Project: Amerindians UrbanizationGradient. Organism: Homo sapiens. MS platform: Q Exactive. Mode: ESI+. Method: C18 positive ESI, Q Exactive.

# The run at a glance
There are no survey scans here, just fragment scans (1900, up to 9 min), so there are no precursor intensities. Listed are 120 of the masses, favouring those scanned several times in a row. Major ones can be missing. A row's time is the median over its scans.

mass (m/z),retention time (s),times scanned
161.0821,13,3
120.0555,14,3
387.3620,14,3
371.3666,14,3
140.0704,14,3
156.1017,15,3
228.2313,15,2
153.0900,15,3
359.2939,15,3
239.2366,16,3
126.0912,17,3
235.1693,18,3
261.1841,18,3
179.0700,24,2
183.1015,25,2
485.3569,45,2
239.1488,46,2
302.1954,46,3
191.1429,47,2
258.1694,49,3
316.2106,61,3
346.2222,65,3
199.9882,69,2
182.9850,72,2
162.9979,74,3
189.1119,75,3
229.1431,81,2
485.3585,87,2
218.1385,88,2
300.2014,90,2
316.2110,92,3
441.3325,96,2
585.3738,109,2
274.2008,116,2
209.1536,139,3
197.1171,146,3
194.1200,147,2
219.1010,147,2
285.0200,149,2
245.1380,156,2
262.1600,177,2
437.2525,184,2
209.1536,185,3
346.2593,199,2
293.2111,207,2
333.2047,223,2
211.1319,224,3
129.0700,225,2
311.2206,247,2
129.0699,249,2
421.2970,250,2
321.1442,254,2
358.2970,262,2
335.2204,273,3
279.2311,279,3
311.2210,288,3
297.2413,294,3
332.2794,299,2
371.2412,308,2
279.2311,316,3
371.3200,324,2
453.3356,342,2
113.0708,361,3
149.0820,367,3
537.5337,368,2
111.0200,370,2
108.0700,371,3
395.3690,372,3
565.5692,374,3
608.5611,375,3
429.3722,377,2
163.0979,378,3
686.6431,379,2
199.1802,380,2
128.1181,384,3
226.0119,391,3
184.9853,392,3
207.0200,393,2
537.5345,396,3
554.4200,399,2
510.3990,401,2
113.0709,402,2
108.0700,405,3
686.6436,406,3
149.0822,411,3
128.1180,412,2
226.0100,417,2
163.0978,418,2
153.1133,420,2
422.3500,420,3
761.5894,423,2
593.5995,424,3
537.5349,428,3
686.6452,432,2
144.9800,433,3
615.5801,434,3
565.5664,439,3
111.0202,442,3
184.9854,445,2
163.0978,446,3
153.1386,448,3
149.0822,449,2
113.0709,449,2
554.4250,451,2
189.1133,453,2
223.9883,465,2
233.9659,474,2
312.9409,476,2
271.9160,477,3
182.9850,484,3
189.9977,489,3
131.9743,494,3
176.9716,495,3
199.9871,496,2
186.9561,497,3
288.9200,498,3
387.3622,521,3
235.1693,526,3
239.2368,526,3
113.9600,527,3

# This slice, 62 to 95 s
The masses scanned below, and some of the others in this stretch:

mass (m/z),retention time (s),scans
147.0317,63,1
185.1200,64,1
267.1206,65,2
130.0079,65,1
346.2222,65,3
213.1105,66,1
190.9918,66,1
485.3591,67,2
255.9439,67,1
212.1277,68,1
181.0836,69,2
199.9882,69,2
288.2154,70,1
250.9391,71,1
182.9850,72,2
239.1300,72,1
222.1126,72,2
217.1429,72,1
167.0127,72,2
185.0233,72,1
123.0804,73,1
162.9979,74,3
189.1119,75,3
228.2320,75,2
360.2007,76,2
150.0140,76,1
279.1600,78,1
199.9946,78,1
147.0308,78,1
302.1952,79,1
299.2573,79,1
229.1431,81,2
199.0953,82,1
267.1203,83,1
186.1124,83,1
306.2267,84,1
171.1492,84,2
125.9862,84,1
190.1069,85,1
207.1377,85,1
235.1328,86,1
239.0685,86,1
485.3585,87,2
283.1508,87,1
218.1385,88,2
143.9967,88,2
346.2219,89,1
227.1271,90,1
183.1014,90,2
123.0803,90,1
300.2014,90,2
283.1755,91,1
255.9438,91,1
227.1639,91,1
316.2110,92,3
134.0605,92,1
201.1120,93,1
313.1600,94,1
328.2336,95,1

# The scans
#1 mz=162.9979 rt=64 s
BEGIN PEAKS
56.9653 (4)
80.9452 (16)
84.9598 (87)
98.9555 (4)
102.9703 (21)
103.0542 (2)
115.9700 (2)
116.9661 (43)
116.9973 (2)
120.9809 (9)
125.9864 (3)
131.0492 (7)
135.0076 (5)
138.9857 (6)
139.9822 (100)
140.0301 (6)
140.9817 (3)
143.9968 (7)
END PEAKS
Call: Reads as inorganic or metal-containing ion. A better scan would help confirm this.

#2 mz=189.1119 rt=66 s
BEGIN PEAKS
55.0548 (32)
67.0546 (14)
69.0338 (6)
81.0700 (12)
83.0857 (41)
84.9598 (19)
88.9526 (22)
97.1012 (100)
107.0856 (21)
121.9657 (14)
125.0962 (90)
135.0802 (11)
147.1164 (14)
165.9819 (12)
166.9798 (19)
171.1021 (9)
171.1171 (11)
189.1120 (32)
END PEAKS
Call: Ion C9H17O4+, likely [M+H]+ of C9H16O4; structure open.
Peak assignments:
- m/z 55.0548 C4H7+
- m/z 67.0546 C5H7+
- m/z 69.0338 C4H5O+
- m/z 81.0700 C6H9+
- m/z 83.0857 C6H11+
- m/z 97.1012 C7H13+ loss of C2H4O4
- m/z 107.0856 C8H11+
- m/z 125.0962 C8H13O+ loss of CH2O2 + H2O
- m/z 135.0802 C9H11O+ loss of 3 H2O
- m/z 171.1021 C9H15O3+ loss of H2O
- m/z 189.1120 C9H17O4+ precursor
Chance of each structure for C9H16O4 [M+H]+:
- 0.14 Azelaic acid, O=C(O)CCCCCCCC(=O)O
- 0.86 not listed

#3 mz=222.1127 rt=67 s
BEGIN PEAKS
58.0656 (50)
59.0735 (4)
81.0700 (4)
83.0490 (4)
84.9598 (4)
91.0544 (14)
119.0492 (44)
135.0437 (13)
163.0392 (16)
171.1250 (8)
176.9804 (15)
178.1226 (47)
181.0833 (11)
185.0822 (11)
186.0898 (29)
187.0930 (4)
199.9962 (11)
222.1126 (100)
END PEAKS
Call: Best ion formula, uncertain: C12H16NO3+.
Peak assignments:
- m/z 58.0656 C3H8N+
- m/z 81.0700 C6H9+
- m/z 83.0490 C5H7O+
- m/z 91.0544 C7H7+
- m/z 119.0492 C8H7O+
- m/z 135.0437 C8H7O2+ loss of C4H9NO
- m/z 163.0392 C9H7O3+ loss of C3H9N
- m/z 178.1226 C11H16NO+ loss of CO2
- m/z 222.1126 C12H16NO3+ precursor
Chance of each structure for C12H16NO3 [M]+:
- 0.12 C[N+](C)(C)CC(=O)c1ccc(C(=O)O)cc1 (in silico)
- 0.08 C[N+](C)(C)C(C(=O)O)C(=O)c1ccccc1 (in silico)
- 0.80 not listed

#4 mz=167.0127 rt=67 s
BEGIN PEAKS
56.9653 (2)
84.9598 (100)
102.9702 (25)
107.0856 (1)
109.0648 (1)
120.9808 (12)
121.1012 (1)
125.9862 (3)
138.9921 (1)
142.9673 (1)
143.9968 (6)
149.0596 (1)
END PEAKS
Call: Reads as calcium adduct ion (CaC5H7N2O2+).

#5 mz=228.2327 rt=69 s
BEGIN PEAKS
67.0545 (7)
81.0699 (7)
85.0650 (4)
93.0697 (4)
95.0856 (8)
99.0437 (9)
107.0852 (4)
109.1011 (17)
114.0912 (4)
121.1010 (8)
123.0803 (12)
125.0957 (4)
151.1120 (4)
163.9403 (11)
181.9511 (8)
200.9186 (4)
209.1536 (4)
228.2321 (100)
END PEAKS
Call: Ion formula C14H30NO+; adduct and structure open.

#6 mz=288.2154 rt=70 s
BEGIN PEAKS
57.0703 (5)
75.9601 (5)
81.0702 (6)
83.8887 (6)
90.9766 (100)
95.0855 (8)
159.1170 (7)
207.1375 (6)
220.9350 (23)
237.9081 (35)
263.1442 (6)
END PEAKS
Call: Reads as inorganic or metal-containing ion.

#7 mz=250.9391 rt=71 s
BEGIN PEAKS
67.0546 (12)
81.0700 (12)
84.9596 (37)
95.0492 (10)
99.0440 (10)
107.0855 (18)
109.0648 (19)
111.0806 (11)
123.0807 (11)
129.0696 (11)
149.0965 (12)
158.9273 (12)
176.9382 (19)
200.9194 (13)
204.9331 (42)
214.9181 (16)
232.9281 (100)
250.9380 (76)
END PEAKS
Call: Best ion formula, uncertain: C4H5NaO7PS+.
Peak assignments:
- m/z 158.9273 C2HNaO3PS+ loss of C2H4O4
- m/z 176.9382 C2H3NaO4PS+ loss of C2H2O3
- m/z 204.9331 C3H3NaO5PS+ loss of CH2O2
- m/z 232.9281 C4H3NaO6PS+ loss of H2O
- m/z 250.9380 C4H5NaO7PS+ precursor

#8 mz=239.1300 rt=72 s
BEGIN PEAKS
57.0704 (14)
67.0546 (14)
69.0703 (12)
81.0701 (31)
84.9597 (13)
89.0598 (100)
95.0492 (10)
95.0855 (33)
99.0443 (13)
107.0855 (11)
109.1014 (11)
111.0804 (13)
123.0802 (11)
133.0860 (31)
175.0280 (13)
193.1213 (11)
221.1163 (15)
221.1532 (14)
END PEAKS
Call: Tentative formulas, best first: C10H23O4S+, score 0.60. If right, neutral C10H22O4S, [M+H]+. Assuming C10H23O4S+: fragment formulas: 133.0860 C6H13O3+, 123.0802 C8H11O+, 111.0804 C7H11O+, 109.1014 C8H13+, 107.0855 C8H11+, 99.0443 C5H7O2+, 95.0855 C7H11+, 95.0492 C6H7O+, 89.0598 C4H9O2+, 81.0701 C6H9+, 69.0703 C5H9+, 67.0546 C5H7+, 57.0704 C4H9+.

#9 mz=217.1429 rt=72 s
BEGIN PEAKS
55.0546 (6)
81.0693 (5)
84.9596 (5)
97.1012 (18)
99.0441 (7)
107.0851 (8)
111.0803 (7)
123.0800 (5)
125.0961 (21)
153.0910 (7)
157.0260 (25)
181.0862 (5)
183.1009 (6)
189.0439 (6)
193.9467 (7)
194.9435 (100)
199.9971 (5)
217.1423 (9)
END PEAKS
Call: Ion C11H21O4+, likely [M+H]+ of C11H20O4; structure open.

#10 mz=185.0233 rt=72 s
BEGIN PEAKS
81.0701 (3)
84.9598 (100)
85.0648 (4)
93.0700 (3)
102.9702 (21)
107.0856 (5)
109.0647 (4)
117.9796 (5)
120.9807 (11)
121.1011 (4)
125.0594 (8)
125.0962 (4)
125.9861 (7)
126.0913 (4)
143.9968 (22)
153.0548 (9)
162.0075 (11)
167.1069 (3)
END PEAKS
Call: Reads as calcium adduct ion (CaC5H9N2O3+). A better scan would help confirm this.

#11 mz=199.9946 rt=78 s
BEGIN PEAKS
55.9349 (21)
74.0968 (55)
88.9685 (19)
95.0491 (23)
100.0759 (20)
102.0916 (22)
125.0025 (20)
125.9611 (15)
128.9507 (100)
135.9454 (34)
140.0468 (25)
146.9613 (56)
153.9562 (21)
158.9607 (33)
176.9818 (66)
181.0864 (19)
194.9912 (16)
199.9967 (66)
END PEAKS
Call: Reads as inorganic or metal-containing ion.

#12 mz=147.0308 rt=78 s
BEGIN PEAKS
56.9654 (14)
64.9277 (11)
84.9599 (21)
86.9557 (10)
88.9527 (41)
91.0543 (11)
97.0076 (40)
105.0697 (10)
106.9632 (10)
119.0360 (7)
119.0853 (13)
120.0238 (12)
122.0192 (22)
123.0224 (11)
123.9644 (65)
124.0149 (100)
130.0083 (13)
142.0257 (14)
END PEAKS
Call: Not annotated.

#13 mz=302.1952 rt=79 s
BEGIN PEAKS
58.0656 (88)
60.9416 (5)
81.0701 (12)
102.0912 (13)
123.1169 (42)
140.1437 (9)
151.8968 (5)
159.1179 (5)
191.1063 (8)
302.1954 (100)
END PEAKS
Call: Ion C15H28NO5+, likely [M+H]+ of C15H27NO5; structure open. Likely class: Fatty Acyls.
Peak assignments:
- m/z 58.0656 C3H8N+
- m/z 81.0701 C6H9+
- m/z 102.0912 C5H12NO+
- m/z 123.1169 C9H15+
- m/z 140.1437 C9H18N+
- m/z 159.1179 C12H15+
- m/z 191.1063 C12H15O2+
- m/z 302.1954 C15H28NO5+ precursor
Chance of each structure for C15H27NO5 [M+H]+:
- 0.45 CC1(C)CC(OC(=O)CCC(=O)OCCO)CC(C)(C)N1
- 0.03 CC1(C)CC(OCCOC(=O)CCC(=O)O)CC(C)(C)N1 (in silico)
- 0.52 not listed

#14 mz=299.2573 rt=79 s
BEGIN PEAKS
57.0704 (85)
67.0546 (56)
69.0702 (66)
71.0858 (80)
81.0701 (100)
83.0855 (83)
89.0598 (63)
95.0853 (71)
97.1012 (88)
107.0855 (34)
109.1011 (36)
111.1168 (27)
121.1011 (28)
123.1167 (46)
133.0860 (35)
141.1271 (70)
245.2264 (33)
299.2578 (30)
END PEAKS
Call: Ion C18H35O3+, likely [M+H]+ of C18H34O3; structure open. Likely class: Fatty Acyls.
Peak assignments:
- m/z 57.0704 C4H9+
- m/z 67.0546 C5H7+
- m/z 69.0702 C5H9+
- m/z 71.0858 C5H11+
- m/z 81.0701 C6H9+
- m/z 83.0855 C6H11+
- m/z 95.0853 C7H11+
- m/z 97.1012 C7H13+
- m/z 107.0855 C8H11+
- m/z 109.1011 C8H13+
- m/z 111.1168 C8H15+
- m/z 123.1167 C9H15+
- m/z 141.1271 C9H17O+
- m/z 245.2264 C18H29+ loss of 3 H2O
- m/z 299.2578 C18H35O3+ precursor
Chance of each structure for C18H34O3 [M+H]+:
- 0.46 9-Oxooctadecanoic acid, CCCCCCCCCC(=O)CCCCCCCC(=O)O
- 0.05 10-Oxooctadecanoic acid, CCCCCCCCC(=O)CCCCCCCCC(=O)O
- 0.04 FA 18:1+1O, CCCCCCCCC1OC1CCCCCCCC(=O)O
- 0.45 not listed

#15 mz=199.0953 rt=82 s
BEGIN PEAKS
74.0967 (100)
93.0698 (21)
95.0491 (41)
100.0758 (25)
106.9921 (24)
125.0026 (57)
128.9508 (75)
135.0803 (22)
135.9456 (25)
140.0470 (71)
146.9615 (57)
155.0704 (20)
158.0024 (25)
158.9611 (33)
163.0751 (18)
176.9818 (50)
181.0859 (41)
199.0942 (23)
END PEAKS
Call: Best ion formula, uncertain: C10H15O4+. A better scan would help confirm this. Much of the strong signal is not assigned to this ion.

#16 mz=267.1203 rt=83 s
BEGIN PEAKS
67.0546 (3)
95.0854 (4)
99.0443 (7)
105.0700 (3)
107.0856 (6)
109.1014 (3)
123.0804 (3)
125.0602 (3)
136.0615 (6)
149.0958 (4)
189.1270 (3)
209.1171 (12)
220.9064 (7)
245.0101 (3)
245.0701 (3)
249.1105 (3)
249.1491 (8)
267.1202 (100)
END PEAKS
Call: Best ion formula, uncertain: C12H20NaO5+.
Peak assignments:
- m/z 67.0546 C5H7+
- m/z 95.0854 C7H11+
- m/z 99.0443 C5H7O2+
- m/z 105.0700 C8H9+
- m/z 107.0856 C8H11+
- m/z 109.1014 C8H13+
- m/z 123.0804 C8H11O+
- m/z 125.0602 C7H9O2+
- m/z 149.0958 C10H13O+
- m/z 209.1171 C12H17O3+
- m/z 249.1105 C12H18NaO4+ loss of H2O
- m/z 267.1202 C12H20NaO5+ precursor

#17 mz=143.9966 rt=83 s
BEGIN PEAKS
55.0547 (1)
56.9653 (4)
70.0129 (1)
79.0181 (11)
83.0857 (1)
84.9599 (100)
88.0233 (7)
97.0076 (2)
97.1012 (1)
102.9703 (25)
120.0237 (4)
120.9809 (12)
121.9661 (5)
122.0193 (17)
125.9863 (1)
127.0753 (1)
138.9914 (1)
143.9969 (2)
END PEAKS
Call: Reads as inorganic or metal-containing ion.

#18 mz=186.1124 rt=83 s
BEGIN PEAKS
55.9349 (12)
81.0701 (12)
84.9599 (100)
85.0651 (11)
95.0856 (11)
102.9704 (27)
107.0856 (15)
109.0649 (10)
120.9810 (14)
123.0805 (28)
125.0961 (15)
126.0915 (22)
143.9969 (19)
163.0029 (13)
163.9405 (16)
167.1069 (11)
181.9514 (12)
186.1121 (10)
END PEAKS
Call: Best ion formula, uncertain: C9H16NO3+. Much of the strong signal is not assigned to this ion.

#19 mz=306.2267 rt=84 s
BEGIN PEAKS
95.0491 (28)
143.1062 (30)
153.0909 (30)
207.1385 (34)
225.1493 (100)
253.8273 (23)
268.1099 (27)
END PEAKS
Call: Ion C15H32NO5+, likely [M+NH4]+ of C15H28O5; structure open. A better scan would help confirm this.
Peak assignments:
- m/z 95.0491 C6H7O+
- m/z 143.1062 C8H15O2+
- m/z 153.0909 C9H13O2+
- m/z 207.1385 C13H19O2+
- m/z 225.1493 C13H21O3+

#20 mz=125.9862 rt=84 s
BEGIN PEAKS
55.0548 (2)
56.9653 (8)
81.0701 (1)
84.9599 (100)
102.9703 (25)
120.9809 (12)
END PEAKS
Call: Reads as calcium adduct ion (CaC3H4NO2+).

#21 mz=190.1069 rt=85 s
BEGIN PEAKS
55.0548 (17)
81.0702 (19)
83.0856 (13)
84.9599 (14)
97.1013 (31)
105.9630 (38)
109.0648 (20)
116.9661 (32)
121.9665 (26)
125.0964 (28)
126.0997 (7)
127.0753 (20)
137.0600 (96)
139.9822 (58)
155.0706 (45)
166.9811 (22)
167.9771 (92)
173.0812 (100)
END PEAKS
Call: Ion C8H16NO4+, likely [M+NH4]+ of C8H12O4; structure open.
Peak assignments:
- m/z 55.0548 C4H7+
- m/z 81.0702 C6H9+
- m/z 83.0856 C6H11+
- m/z 97.1013 C7H13+ loss of CH3NO4
- m/z 109.0648 C7H9O+
- m/z 127.0753 C7H11O2+ loss of CH5NO2
- m/z 137.0600 C8H9O2+ loss of 2 H2O + NH3
- m/z 155.0706 C8H11O3+ loss of H2O + NH3
- m/z 173.0812 C8H13O4+ loss of NH3

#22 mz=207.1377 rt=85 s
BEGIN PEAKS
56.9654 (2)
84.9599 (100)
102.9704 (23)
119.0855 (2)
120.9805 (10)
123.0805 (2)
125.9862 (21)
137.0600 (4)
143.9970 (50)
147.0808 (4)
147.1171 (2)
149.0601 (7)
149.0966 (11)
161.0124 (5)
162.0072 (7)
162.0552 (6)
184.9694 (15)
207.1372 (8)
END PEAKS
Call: Ion formula C13H19O2+; adduct and structure open. A better scan would help confirm this. Much of the strong signal is not assigned to this ion.

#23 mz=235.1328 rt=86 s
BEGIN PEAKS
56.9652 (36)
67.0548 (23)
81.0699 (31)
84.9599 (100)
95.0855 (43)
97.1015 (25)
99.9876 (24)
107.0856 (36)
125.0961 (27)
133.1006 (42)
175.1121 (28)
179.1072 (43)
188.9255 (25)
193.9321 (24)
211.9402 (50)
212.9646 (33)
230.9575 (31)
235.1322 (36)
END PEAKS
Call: Best ion formula, uncertain: C14H19O3+.
Peak assignments:
- m/z 67.0548 C5H7+
- m/z 81.0699 C6H9+
- m/z 95.0855 C7H11+
- m/z 97.1015 C7H13+
- m/z 107.0856 C8H11+
- m/z 125.0961 C8H13O+
- m/z 133.1006 C10H13+
- m/z 175.1121 C12H15O+ loss of C2H4O2
- m/z 179.1072 C11H15O2+ loss of C3H4O
- m/z 235.1322 C14H19O3+ precursor

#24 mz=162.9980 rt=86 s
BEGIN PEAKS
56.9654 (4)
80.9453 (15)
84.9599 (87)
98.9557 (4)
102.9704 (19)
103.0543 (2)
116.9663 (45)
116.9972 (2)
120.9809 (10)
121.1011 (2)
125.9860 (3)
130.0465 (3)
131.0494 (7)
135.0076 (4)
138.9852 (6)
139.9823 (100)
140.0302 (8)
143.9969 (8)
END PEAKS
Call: Reads as inorganic or metal-containing ion. A better scan would help confirm this.

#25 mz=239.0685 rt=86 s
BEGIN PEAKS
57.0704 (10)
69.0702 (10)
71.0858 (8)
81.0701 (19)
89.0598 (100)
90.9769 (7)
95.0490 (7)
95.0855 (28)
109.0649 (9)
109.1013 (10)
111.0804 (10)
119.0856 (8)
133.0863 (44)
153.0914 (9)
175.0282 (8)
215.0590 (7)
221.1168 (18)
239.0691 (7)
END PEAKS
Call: Best ion formula, uncertain: C10H16KO4+. A better scan would help confirm this.
Peak assignments:
- m/z 57.0704 C4H9+
- m/z 69.0702 C5H9+
- m/z 71.0858 C5H11+
- m/z 81.0701 C6H9+
- m/z 89.0598 C4H9O2+
- m/z 95.0490 C6H7O+
- m/z 95.0855 C7H11+
- m/z 109.0649 C7H9O+
- m/z 109.1013 C8H13+
- m/z 111.0804 C7H11O+
- m/z 119.0856 C9H11+
- m/z 133.0863 C6H13O3+
- m/z 153.0914 C9H13O2+ loss of CH3KO2
- m/z 239.0691 C10H16KO4+ precursor

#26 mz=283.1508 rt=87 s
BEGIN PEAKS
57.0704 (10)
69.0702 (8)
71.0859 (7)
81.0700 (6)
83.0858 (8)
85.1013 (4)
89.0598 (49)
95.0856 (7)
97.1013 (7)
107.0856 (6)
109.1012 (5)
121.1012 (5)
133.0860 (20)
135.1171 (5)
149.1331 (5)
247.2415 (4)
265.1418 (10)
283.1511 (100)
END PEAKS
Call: Best ion formula, uncertain: C13H24NaO5+. A better scan would help confirm this.
Peak assignments:
- m/z 57.0704 C4H9+
- m/z 69.0702 C5H9+
- m/z 71.0859 C5H11+
- m/z 81.0700 C6H9+
- m/z 83.0858 C6H11+
- m/z 85.1013 C6H13+
- m/z 89.0598 C4H9O2+
- m/z 95.0856 C7H11+
- m/z 97.1013 C7H13+
- m/z 107.0856 C8H11+
- m/z 109.1012 C8H13+
- m/z 133.0860 C6H13O3+
- m/z 135.1171 C10H15+
- m/z 149.1331 C11H17+
- m/z 265.1418 C13H22NaO4+ loss of H2O
- m/z 283.1511 C13H24NaO5+ precursor

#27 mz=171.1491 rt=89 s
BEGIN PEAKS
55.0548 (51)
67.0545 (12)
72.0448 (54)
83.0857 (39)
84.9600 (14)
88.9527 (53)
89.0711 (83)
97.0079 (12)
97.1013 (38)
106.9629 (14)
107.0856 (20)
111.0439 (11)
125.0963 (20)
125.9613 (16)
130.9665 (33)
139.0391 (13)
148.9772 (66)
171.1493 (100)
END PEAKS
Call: Ion formula C9H19N2O+; adduct and structure open.
Peak assignments:
- m/z 55.0548 C4H7+
- m/z 67.0545 C5H7+
- m/z 72.0448 C3H6NO+ loss of C6H13N
- m/z 83.0857 C6H11+ loss of C3H8N2O
- m/z 89.0711 C3H9N2O+ loss of C6H10
- m/z 97.1013 C7H13+ loss of C2H6N2O
- m/z 107.0856 C8H11+
- m/z 125.0963 C8H13O+ loss of CH6N2
- m/z 171.1493 C9H19N2O+ precursor
Chance of each structure for C9H18N2O [M+H]+:
- 0.36 3-Cyclohexyl-1,1-dimethylurea, CN(C)C(=O)NC1CCCCC1
- 0.64 not listed

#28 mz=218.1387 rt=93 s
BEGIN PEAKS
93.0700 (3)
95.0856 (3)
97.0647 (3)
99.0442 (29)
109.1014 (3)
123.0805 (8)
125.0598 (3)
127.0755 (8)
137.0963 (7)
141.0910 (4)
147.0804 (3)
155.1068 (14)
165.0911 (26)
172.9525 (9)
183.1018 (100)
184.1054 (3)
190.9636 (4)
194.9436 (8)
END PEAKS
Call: Ion C10H20NO4+, likely [M+NH4]+ of C10H16O4; structure open.
Peak assignments:
- m/z 99.0442 C5H7O2+
- m/z 123.0805 C8H11O+
- m/z 127.0755 C7H11O2+ loss of C3H9NO2
- m/z 137.0963 C9H13O+
- m/z 141.0910 C8H13O2+ loss of C2H7NO2
- m/z 155.1068 C9H15O2+ loss of CH5NO2
- m/z 165.0911 C10H13O2+ loss of 2 H2O + NH3
- m/z 183.1018 C10H15O3+ loss of H2O + NH3
Chance of each structure for C10H16O4 [M+NH4]+:
- 0.18 6,9-dioxo-decanoic acid, CC(=O)CCC(=O)CCCCC(=O)O
- 0.82 not listed

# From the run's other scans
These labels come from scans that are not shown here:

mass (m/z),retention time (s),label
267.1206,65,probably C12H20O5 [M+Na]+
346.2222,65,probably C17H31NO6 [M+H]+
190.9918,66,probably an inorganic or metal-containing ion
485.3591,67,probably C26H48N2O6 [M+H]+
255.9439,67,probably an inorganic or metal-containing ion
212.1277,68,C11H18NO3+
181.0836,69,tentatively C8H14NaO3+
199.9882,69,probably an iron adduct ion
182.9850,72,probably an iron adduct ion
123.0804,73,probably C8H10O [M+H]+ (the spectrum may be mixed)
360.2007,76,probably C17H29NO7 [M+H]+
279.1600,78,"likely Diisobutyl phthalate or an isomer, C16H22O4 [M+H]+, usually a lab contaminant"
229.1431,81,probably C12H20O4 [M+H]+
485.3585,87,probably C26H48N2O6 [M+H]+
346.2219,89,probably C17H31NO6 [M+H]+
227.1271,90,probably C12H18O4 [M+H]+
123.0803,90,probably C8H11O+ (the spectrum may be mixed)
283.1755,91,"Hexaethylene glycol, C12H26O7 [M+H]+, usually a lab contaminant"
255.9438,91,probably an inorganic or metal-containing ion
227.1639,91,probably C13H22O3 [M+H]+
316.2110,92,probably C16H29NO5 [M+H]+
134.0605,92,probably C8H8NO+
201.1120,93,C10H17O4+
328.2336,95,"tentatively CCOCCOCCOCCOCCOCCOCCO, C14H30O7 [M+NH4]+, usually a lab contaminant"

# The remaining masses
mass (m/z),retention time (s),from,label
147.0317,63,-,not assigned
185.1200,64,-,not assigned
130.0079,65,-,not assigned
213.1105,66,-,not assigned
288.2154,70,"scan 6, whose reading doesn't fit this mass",not assigned
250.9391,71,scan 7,tentatively C4H5NaO7PS+
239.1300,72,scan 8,not assigned
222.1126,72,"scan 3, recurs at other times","tentatively C12H16NO3+ (perhaps background, or a peak's tail)"
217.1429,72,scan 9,probably C11H20O4 [M+H]+
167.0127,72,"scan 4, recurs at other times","probably a calcium adduct ion (perhaps background, or a peak's tail)"
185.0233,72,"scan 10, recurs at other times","probably a calcium adduct ion (perhaps background, or a peak's tail)"
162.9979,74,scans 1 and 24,probably an inorganic or metal-containing ion
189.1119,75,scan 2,probably C9H16O4 [M+H]+
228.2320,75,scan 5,probably C14H30NO+
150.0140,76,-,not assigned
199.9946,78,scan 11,probably an inorganic or metal-containing ion
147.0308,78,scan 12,not assigned
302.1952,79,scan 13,probably C15H27NO5 [M+H]+
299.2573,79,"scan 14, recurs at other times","probably C18H34O3 [M+H]+ (perhaps background, or a peak's tail)"
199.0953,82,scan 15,tentatively C10H15O4+ (the spectrum may be mixed)
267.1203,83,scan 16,tentatively C12H20NaO5+
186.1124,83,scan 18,tentatively C9H16NO3+ (the spectrum may be mixed)
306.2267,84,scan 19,probably C15H28O5 [M+NH4]+
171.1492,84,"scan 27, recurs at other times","C9H19N2O+ (perhaps background, or a peak's tail)"
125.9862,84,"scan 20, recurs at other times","probably a calcium adduct ion (perhaps background, or a peak's tail)"
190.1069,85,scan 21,probably C8H12O4 [M+NH4]+
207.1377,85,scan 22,probably C13H19O2+ (the spectrum may be mixed)
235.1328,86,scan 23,tentatively C14H19O3+
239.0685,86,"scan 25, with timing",probably [M+K]+ of the molecule that gives 218.1385 (C10H16O4)
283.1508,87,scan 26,tentatively C13H24NaO5+
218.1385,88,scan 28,probably C10H16O4 [M+NH4]+
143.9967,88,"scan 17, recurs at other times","probably an inorganic or metal-containing ion (perhaps background, or a peak's tail)"
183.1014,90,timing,probably [M+H-H2O]+ of the molecule that gives 218.1385 (C10H16O4)
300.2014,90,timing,"probably [M+NH4]+ of the molecule that gives 283.1755 (Hexaethylene glycol), usually a lab contaminant"
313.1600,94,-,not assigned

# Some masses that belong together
- At 88 s, 3 masses probably come from one molecule, C10H16O4: 218.1385 [M+NH4]+, 239.0685 [M+K]+ and 183.1014 [M+H-H2O]+.
- At 91 s, 2 masses probably come from one molecule, Hexaethylene glycol (C12H26O7), usually a lab contaminant: 283.1755 [M+H]+ and 300.2014 [M+NH4]+.